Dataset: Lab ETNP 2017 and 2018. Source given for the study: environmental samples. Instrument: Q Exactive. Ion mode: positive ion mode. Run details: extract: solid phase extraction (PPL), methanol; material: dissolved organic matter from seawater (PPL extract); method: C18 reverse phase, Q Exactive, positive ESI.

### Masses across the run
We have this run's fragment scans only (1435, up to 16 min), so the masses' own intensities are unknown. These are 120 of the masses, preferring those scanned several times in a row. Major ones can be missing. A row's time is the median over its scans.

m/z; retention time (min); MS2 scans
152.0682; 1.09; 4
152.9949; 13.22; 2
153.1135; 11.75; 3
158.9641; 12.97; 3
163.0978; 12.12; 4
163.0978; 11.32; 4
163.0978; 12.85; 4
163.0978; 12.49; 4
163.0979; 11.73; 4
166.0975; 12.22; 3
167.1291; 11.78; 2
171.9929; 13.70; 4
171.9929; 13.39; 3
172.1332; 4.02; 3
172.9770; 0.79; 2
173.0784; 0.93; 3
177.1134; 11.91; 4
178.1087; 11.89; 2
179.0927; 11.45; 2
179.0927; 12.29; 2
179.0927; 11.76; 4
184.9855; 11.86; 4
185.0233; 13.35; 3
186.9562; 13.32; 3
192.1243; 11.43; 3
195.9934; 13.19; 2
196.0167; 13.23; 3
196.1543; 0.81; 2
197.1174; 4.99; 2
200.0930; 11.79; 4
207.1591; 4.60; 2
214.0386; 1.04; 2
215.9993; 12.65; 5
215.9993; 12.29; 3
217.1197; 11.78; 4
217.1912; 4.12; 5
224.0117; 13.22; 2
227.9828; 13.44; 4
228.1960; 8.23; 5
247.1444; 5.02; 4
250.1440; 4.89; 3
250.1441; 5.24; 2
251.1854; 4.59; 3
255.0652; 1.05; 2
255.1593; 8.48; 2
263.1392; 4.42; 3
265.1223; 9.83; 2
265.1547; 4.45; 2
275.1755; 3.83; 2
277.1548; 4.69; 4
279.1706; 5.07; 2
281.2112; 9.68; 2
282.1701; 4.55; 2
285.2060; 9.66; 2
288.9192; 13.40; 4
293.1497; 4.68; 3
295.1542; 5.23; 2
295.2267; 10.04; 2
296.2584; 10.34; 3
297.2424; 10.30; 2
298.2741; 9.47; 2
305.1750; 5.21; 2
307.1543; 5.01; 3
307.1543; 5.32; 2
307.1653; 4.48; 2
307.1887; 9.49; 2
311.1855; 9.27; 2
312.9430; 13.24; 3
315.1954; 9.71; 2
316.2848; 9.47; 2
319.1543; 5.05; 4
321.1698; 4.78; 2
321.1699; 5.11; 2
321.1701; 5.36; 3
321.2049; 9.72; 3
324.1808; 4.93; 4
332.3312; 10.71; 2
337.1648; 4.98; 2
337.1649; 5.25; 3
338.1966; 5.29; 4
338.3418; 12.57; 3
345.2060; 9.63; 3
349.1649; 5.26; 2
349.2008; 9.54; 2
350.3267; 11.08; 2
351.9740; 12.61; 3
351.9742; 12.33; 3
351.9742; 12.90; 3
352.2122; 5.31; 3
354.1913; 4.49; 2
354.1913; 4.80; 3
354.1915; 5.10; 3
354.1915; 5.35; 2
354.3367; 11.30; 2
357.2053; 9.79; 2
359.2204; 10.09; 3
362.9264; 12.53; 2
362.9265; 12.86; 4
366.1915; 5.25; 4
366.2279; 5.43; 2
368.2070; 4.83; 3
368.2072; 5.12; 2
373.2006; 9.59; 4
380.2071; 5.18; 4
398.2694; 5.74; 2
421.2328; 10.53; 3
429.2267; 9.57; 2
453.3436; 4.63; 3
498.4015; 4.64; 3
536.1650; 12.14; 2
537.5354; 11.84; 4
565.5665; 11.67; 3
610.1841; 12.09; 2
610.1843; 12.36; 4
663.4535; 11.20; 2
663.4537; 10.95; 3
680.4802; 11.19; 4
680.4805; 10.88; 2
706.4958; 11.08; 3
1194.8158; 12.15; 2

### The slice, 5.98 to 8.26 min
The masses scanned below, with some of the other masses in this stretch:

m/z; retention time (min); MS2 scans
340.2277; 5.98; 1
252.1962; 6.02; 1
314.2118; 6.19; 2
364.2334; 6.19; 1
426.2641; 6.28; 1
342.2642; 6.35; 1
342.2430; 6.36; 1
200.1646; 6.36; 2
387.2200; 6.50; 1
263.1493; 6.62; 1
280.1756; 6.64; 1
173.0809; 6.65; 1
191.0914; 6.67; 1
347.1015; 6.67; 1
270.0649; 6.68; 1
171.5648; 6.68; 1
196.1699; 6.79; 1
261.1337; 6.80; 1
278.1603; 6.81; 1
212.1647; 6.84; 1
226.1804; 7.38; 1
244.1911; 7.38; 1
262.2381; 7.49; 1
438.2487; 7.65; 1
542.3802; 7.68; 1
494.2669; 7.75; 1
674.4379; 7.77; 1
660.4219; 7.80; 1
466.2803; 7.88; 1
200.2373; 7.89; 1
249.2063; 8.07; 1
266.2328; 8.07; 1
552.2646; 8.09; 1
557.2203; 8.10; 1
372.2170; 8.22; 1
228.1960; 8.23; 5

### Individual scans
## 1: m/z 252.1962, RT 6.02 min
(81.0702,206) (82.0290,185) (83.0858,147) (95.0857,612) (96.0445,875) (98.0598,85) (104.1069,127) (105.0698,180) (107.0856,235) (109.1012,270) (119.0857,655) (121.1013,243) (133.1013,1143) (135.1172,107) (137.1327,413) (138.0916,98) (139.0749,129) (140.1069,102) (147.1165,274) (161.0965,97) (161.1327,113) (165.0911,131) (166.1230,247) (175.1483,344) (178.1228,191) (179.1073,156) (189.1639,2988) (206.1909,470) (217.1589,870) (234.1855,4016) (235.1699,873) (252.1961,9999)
Composition C15H26NO2+; not identified further. (p = 1.00).
Assigned peaks:
252.1961 = precursor
235.1699 = C15H23O2+ (NH3 lost)
234.1855 = C15H24NO+ (H2O lost)
217.1589 = C15H21O+ (H2O + NH3 lost)
206.1909 = C14H24N+ (CH2O2 lost)
189.1639 = C14H21+ (CH5NO2 lost)
178.1228 = C11H16NO+ (C4H10O lost)
175.1483 = C13H19+ (C2H7NO2 lost)
166.1230 = C10H16NO+ (C5H10O lost)
147.1165 = C11H15+
137.1327 = C10H17+
133.1013 = C10H13+
121.1013 = C9H13+
119.0857 = C9H11+
109.1012 = C8H13+
107.0856 = C8H11+
105.0698 = C8H9+
96.0445 = C5H6NO+
95.0857 = C7H11+
82.0290 = C4H4NO+
81.0702 = C6H9+

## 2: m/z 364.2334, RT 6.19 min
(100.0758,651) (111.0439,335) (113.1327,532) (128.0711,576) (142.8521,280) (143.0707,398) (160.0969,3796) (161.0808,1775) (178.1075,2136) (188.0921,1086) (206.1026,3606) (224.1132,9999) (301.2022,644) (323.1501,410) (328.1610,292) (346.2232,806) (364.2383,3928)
Tentative composition C17H34NO7+. (p = 0.81).
Assigned peaks:
346.2232 = C17H32NO6+ (H2O lost)
301.2022 = C16H29O5+ (CH5NO2 lost)
224.1132 = C8H18NO6+
206.1026 = C8H16NO5+
188.0921 = C8H14NO4+
178.1075 = C7H16NO4+
161.0808 = C7H13O4+
160.0969 = C7H14NO3+
128.0711 = C6H10NO2+
113.1327 = C8H17+
100.0758 = C5H10NO+

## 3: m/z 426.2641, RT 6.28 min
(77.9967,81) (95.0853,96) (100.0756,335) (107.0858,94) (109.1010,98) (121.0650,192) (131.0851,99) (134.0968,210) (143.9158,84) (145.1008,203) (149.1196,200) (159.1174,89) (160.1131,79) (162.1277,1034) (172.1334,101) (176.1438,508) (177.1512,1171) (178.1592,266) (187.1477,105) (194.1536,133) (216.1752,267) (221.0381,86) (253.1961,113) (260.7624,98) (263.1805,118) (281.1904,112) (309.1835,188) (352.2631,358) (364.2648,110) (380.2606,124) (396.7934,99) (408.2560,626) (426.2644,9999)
Composition C26H36NO4+; not identified further. (p = 0.99).
Assigned peaks:
426.2644 = precursor
364.2648 = C25H34NO+ (CH2O3 lost)
352.2631 = C24H34NO+ (C2H2O3 lost)
281.1904 = C20H25O+
263.1805 = C20H23+
253.1961 = C19H25+
216.1752 = C15H22N+
194.1536 = C12H20NO+
187.1477 = C14H19+
178.1592 = C12H20N+
177.1512 = C12H19N+•
176.1438 = C12H18N+
172.1334 = C9H18NO2+
162.1277 = C11H16N+
160.1131 = C11H14N+
159.1174 = C12H15+
149.1196 = C10H15N+•
145.1008 = C11H13+
134.0968 = C9H12N+
131.0851 = C10H11+
121.0650 = C8H9O+
109.1010 = C8H13+
107.0858 = C8H11+
100.0756 = C5H10NO+
95.0853 = C7H11+
77.9967 = C4NO+

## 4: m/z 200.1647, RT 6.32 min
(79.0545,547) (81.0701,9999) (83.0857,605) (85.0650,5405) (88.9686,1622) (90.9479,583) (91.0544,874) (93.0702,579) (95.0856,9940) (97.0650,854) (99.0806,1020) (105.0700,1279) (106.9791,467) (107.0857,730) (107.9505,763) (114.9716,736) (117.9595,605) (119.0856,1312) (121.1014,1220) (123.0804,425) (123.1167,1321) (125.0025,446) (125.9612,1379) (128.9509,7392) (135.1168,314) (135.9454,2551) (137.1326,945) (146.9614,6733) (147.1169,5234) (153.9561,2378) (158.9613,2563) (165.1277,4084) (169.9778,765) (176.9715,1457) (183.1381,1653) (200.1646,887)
Composition C11H22NO2+; not identified further. (p = 0.96).
Assigned peaks:
200.1646 = precursor
183.1381 = C11H19O2+ (NH3 lost)
165.1277 = C11H17O+ (H2O + NH3 lost)
147.1169 = C11H15+ (2 H2O + NH3 lost)
137.1326 = C10H17+ (CH5NO2 lost)
123.1167 = C9H15+ (C2H7NO2 lost)
123.0804 = C8H11O+
121.1014 = C9H13+
119.0856 = C9H11+
107.0857 = C8H11+
105.0700 = C8H9+
99.0806 = C6H11O+
97.0650 = C6H9O+
95.0856 = C7H11+
93.0702 = C7H9+
91.0544 = C7H7+
85.0650 = C5H9O+
83.0857 = C6H11+
81.0701 = C6H9+
79.0545 = C6H7+

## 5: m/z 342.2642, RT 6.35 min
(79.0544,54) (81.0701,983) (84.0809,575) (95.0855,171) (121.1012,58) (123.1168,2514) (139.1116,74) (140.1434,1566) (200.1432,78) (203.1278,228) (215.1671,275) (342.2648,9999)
Composition C19H36NO4+; not identified further. (p = 1.00). Likely class: Fatty Acyls.
Assigned peaks:
342.2648 = precursor
203.1278 = C10H19O4+
140.1434 = C9H18N+
123.1168 = C9H15+
95.0855 = C7H11+
84.0809 = C5H10N+
81.0701 = C6H9+

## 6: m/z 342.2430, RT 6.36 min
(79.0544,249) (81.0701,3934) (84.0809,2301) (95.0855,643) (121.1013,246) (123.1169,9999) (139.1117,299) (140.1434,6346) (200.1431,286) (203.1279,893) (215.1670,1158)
Best formula C22H31NO2 as [M+H]+; not identified further.
Assigned peaks:
215.1670 = C15H21N+•
140.1434 = C9H18N+
123.1169 = C9H15+
95.0855 = C7H11+
84.0809 = C5H10N+
81.0701 = C6H9+

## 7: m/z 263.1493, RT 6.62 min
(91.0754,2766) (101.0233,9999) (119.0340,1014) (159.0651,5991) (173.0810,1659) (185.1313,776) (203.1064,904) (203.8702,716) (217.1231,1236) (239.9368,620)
Likely formula C12H22O6 ([M+H]+, ion C12H23O6+). (p = 0.97).
Candidates for C12H22O6 [M+H]+, with the chance of each:
9% bis(2-methoxypropyl) butanedioate, COC(C)COC(=O)CCC(=O)OCC(C)OC
6% bis(3-methoxypropyl) butanedioate, COCCCOC(=O)CCC(=O)OCCCOC (in silico)
3% bis(1-methoxypropan-2-yl) butanedioate, COCC(C)OC(=O)CCC(=O)OC(C)COC (in silico)
82% other
Assigned peaks:
173.0810 = C8H13O4+ (C4H10O2 lost)
159.0651 = C7H11O4+
119.0340 = C4H7O4+
101.0233 = C4H5O3+
91.0754 = C4H11O2+

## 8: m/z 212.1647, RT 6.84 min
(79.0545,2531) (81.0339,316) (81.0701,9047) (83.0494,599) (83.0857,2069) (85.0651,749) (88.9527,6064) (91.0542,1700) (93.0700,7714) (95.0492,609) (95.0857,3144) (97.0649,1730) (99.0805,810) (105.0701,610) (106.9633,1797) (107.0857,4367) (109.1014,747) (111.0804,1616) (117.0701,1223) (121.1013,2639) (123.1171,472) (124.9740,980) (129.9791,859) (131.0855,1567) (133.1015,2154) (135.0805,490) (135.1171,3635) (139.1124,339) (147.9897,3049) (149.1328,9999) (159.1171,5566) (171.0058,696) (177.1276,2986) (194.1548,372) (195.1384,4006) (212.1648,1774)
Composition C12H22NO2+; not identified further. (p = 1.00).
Assigned peaks:
212.1648 = precursor
195.1384 = C12H19O2+ (NH3 lost)
177.1276 = C12H17O+ (H2O + NH3 lost)
159.1171 = C12H15+ (2 H2O + NH3 lost)
149.1328 = C11H17+ (CH5NO2 lost)
135.1171 = C10H15+ (C2H7NO2 lost)
135.0805 = C9H11O+
133.1015 = C10H13+
131.0855 = C10H11+
123.1171 = C9H15+ (C3H7NO2 lost)
121.1013 = C9H13+ (C3H9NO2 lost)
117.0701 = C9H9+
111.0804 = C7H11O+
109.1014 = C8H13+
107.0857 = C8H11+
105.0701 = C8H9+
99.0805 = C6H11O+
97.0649 = C6H9O+
95.0857 = C7H11+
95.0492 = C6H7O+
93.0700 = C7H9+
91.0542 = C7H7+
85.0651 = C5H9O+
83.0857 = C6H11+
83.0494 = C5H7O+
81.0701 = C6H9+
79.0545 = C6H7+

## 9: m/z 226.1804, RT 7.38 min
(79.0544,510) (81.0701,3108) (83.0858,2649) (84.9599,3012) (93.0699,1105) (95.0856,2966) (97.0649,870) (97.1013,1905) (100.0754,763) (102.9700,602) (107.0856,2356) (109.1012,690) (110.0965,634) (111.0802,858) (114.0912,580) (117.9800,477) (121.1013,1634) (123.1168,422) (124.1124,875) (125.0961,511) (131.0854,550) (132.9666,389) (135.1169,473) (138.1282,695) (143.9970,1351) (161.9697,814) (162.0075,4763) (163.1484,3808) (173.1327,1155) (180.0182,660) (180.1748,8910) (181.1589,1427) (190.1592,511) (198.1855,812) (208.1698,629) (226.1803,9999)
Composition C13H24NO2+; not identified further. (p = 1.00).
Candidates, with the chance of each:
7% 13-amino-13-oxotridecanoic acid, NC(=O)CCCCCCCCCCCC(=O)O as [M+H-H2O]+ (in silico)
4% 12-cyanododecanoic acid, N#CCCCCCCCCCCCC(=O)O as [M+H]+
89% other
Assigned peaks:
226.1803 = precursor
208.1698 = C13H22NO+ (H2O lost)
198.1855 = C12H24NO+ (CO lost)
190.1592 = C13H20N+ (2 H2O lost)
181.1589 = C12H21O+ (CH3NO lost)
180.1748 = C12H22N+ (CH2O2 lost)
173.1327 = C13H17+ (2 H2O + NH3 lost)
163.1484 = C12H19+ (CH5NO2 lost)
138.1282 = C9H16N+ (C4H8O2 lost)
135.1169 = C10H15+ (C3H9NO2 lost)
131.0854 = C10H11+
125.0961 = C8H13O+
124.1124 = C8H14N+
123.1168 = C9H15+
121.1013 = C9H13+
114.0912 = C6H12NO+
111.0802 = C7H11O+
110.0965 = C7H12N+
109.1012 = C8H13+
107.0856 = C8H11+
100.0754 = C5H10NO+
97.1013 = C7H13+
97.0649 = C6H9O+
95.0856 = C7H11+
93.0699 = C7H9+
83.0858 = C6H11+
81.0701 = C6H9+
79.0544 = C6H7+

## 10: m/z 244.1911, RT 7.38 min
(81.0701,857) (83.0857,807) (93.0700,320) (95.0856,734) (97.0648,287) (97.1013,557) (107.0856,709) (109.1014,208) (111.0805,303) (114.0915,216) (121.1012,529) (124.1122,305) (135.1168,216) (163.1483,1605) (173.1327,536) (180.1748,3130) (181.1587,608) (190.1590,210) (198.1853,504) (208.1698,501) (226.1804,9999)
Likely formula C13H25NO3 ([M+H]+, ion C13H26NO3+). (p = 0.99). Likely class: Fatty Acyls.
Candidates for C13H25NO3 [M+H]+, with the chance of each:
21% 13-amino-13-oxotridecanoic acid, NC(=O)CCCCCCCCCCCC(=O)O (in silico)
79% other
Assigned peaks:
226.1804 = C13H24NO2+ (H2O lost)
208.1698 = C13H22NO+ (2 H2O lost)
198.1853 = C12H24NO+ (CH2O2 lost)
181.1587 = C12H21O+ (CH5NO2 lost)
180.1748 = C12H22N+ (CH2O2 + H2O lost)
173.1327 = C13H17+
163.1483 = C12H19+
121.1012 = C9H13+
107.0856 = C8H11+
97.1013 = C7H13+
95.0856 = C7H11+
83.0857 = C6H11+
81.0701 = C6H9+

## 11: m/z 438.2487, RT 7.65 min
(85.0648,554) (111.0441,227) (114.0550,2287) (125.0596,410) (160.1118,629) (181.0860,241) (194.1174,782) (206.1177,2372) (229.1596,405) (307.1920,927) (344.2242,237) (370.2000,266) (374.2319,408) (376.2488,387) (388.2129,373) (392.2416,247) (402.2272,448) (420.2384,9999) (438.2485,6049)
Composition C23H36NO7+; not identified further. (p = 1.00).
Assigned peaks:
438.2485 = precursor
420.2384 = C23H34NO6+ (H2O lost)
402.2272 = C23H32NO5+ (2 H2O lost)
374.2319 = C22H32NO4+ (CH2O2 + H2O lost)
229.1596 = C16H21O+
206.1177 = C12H16NO2+
194.1174 = C11H16NO2+
160.1118 = C11H14N+
125.0596 = C7H9O2+
114.0550 = C5H8NO2+
85.0648 = C5H9O+

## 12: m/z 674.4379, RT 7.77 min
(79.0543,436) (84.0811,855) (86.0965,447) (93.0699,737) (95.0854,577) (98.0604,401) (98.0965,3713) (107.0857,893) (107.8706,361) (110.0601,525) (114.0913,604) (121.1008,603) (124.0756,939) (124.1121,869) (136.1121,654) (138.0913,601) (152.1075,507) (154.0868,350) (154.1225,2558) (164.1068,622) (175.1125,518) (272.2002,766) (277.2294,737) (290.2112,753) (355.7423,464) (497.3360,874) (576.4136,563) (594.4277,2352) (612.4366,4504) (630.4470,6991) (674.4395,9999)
Ranked ion formulas (unconfirmed): C37H60N3O8+ 0.43. Neutral losses: CO2 to 630.4470. Fragments with one fitting formula: 164.1068 C10H14NO+, 154.1225 C9H16NO+, 154.0868 C8H12NO2+, 152.1075 C9H14NO+, 138.0913 C8H12NO+, 136.1121 C9H14N+, 124.1121 C8H14N+, 124.0756 C7H10NO+, 121.1008 C9H13+, 114.0913 C6H12NO+, 110.0601 C6H8NO+, 107.0857 C8H11+, 98.0965 C6H12N+, 98.0604 C5H8NO+, 95.0854 C7H11+, 93.0699 C7H9+, 86.0965 C5H12N+, 84.0811 C5H10N+, 79.0543 C6H7+.

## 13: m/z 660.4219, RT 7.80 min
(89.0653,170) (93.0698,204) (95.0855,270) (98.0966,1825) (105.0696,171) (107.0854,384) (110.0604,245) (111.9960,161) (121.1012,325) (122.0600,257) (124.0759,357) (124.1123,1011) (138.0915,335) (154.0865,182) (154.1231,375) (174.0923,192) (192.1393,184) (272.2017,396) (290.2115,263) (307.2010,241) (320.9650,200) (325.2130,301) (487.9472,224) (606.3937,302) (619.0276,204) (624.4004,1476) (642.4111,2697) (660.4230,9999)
Best formula C36H57N3O8 as [M+H]+; not identified further.
Assigned peaks:
660.4230 = precursor
642.4111 = C36H56N3O7+ (H2O lost)
624.4004 = C36H54N3O6+ (2 H2O lost)
325.2130 = C17H29N2O4+
307.2010 = C17H27N2O3+
290.2115 = C18H28NO2+
272.2017 = C18H26NO+
192.1393 = C12H18NO+
174.0923 = C11H12NO+
154.1231 = C9H16NO+
154.0865 = C8H12NO2+
138.0915 = C8H12NO+
124.1123 = C8H14N+
124.0759 = C7H10NO+
122.0600 = C7H8NO+
121.1012 = C9H13+
110.0604 = C6H8NO+
107.0854 = C8H11+
105.0696 = C8H9+
98.0966 = C6H12N+
95.0855 = C7H11+
93.0698 = C7H9+

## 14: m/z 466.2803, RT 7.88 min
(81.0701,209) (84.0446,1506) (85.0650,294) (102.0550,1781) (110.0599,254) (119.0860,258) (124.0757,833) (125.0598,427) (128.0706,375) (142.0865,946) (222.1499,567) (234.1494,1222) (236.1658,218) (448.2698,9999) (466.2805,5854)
Composition C25H40NO7+; not identified further. (p = 1.00).
Assigned peaks:
466.2805 = precursor
448.2698 = C25H38NO6+ (H2O lost)
234.1494 = C14H20NO2+
222.1499 = C13H20NO2+
142.0865 = C7H12NO2+
125.0598 = C7H9O2+
124.0757 = C7H10NO+
102.0550 = C4H8NO2+
84.0446 = C4H6NO+

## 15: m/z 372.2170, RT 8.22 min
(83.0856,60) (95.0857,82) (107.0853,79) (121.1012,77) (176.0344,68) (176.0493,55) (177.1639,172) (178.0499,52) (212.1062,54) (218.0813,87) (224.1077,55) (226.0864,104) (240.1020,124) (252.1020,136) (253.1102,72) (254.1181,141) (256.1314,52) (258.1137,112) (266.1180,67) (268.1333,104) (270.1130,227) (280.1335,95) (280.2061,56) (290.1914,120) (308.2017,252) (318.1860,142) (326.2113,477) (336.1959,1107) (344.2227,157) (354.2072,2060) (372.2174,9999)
Composition C22H30NO4+; not identified further. (p = 1.00).
Assigned peaks:
372.2174 = precursor
354.2072 = C22H28NO3+ (H2O lost)
344.2227 = C21H30NO3+ (CO lost)
336.1959 = C22H26NO2+ (2 H2O lost)
326.2113 = C21H28NO2+ (CH2O2 lost)
318.1860 = C22H24NO+ (3 H2O lost)
308.2017 = C21H26NO+ (CH2O2 + H2O lost)
290.1914 = C21H24N+
270.1130 = C16H16NO3+
268.1333 = C17H18NO2+
254.1181 = C16H16NO2+
240.1020 = C15H14NO2+
226.0864 = C14H12NO2+
218.0813 = C12H12NO3+
177.1639 = C13H21+

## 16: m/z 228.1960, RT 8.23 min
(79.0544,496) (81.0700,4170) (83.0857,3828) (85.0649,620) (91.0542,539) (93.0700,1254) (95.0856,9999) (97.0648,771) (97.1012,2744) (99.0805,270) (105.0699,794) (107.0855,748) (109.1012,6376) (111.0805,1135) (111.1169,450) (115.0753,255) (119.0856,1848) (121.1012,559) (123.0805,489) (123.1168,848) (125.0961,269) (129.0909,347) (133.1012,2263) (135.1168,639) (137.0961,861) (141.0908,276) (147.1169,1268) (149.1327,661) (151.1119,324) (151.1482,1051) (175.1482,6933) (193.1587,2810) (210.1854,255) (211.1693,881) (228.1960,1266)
Composition C13H26NO2+; not identified further. (p = 1.00). Likely class: Fatty Acyls.
Assigned peaks:
228.1960 = precursor
211.1693 = C13H23O2+ (NH3 lost)
193.1587 = C13H21O+ (H2O + NH3 lost)
175.1482 = C13H19+ (2 H2O + NH3 lost)
151.1482 = C11H19+ (C2H7NO2 lost)
149.1327 = C11H17+
147.1169 = C11H15+
135.1168 = C10H15+
133.1012 = C10H13+
123.1168 = C9H15+
123.0805 = C8H11O+
121.1012 = C9H13+
119.0856 = C9H11+
111.1169 = C8H15+
111.0805 = C7H11O+
109.1012 = C8H13+
107.0855 = C8H11+
105.0699 = C8H9+
97.1012 = C7H13+
97.0648 = C6H9O+
95.0856 = C7H11+
93.0700 = C7H9+
91.0542 = C7H7+
85.0649 = C5H9O+
83.0857 = C6H11+
81.0700 = C6H9+
79.0544 = C6H7+

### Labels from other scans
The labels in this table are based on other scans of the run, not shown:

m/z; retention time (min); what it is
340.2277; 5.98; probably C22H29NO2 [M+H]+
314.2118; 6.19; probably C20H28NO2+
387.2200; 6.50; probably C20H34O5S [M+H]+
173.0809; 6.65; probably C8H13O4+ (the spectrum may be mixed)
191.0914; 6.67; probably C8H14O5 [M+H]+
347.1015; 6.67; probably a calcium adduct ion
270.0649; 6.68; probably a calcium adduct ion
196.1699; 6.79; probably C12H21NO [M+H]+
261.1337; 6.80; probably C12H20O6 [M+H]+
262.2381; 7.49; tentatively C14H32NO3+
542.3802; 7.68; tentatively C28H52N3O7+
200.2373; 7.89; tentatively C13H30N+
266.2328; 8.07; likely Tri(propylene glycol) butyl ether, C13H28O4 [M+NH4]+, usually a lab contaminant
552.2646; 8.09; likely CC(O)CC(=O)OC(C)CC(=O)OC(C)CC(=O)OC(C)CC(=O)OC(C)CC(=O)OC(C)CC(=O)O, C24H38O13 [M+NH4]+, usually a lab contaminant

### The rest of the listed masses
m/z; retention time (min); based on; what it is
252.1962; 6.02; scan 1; C15H26NO2+
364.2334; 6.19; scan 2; tentatively C17H34NO7+
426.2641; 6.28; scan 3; C26H36NO4+
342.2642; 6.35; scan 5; C19H36NO4+
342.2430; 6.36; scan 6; probably C22H31NO2 [M+H]+
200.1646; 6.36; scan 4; C11H22NO2+
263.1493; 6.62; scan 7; probably C12H22O6 [M+H]+
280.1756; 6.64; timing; probably [M+NH4]+ of the molecule that gives 263.1493 (C12H22O6)
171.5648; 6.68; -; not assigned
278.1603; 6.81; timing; probably [M+NH4]+ of the molecule that gives 261.1337 (C12H20O6)
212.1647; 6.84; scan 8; C12H22NO2+
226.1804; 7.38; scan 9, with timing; probably [M+H-H2O]+ of the molecule that gives 244.1911 (C13H25NO3)
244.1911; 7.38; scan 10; probably C13H25NO3 [M+H]+
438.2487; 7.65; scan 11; C23H36NO7+
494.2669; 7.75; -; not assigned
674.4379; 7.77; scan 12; not assigned
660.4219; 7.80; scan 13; probably C36H57N3O8 [M+H]+
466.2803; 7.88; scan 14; C25H40NO7+
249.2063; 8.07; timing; probably [M+H]+ of the molecule that gives 266.2328 (likely Tri(propylene glycol) butyl ether), usually a lab contaminant
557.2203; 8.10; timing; probably [M+Na]+ of the molecule that gives 552.2646 (C24H38O13), usually a lab contaminant
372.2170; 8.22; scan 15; C22H30NO4+
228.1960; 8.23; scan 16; C13H26NO2+

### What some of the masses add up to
- At 6.62 min, 2 masses probably come from one molecule, C12H22O6: 263.1493 [M+H]+ and 280.1756 [M+NH4]+.
- At 6.80 min, 2 masses probably come from one molecule, C12H20O6: 261.1337 [M+H]+ and 278.1603 [M+NH4]+.
- At 7.38 min, 2 masses probably come from one molecule, C13H25NO3: 244.1911 [M+H]+ and 226.1804 [M+H-H2O]+.
- At 8.07 min, 2 masses probably come from one molecule, likely Tri(propylene glycol) butyl ether (C13H28O4), usually a lab contaminant: 266.2328 [M+NH4]+ and 249.2063 [M+H]+.
- At 8.09 min, 2 masses probably come from one molecule, likely CC(O)CC(=O)OC(C)CC(=O)OC(C)CC(=O)OC(C)CC(=O)OC(C)CC(=O)OC(C)CC(=O)O (C24H38O13), usually a lab contaminant: 552.2646 [M+NH4]+ and 557.2203 [M+Na]+.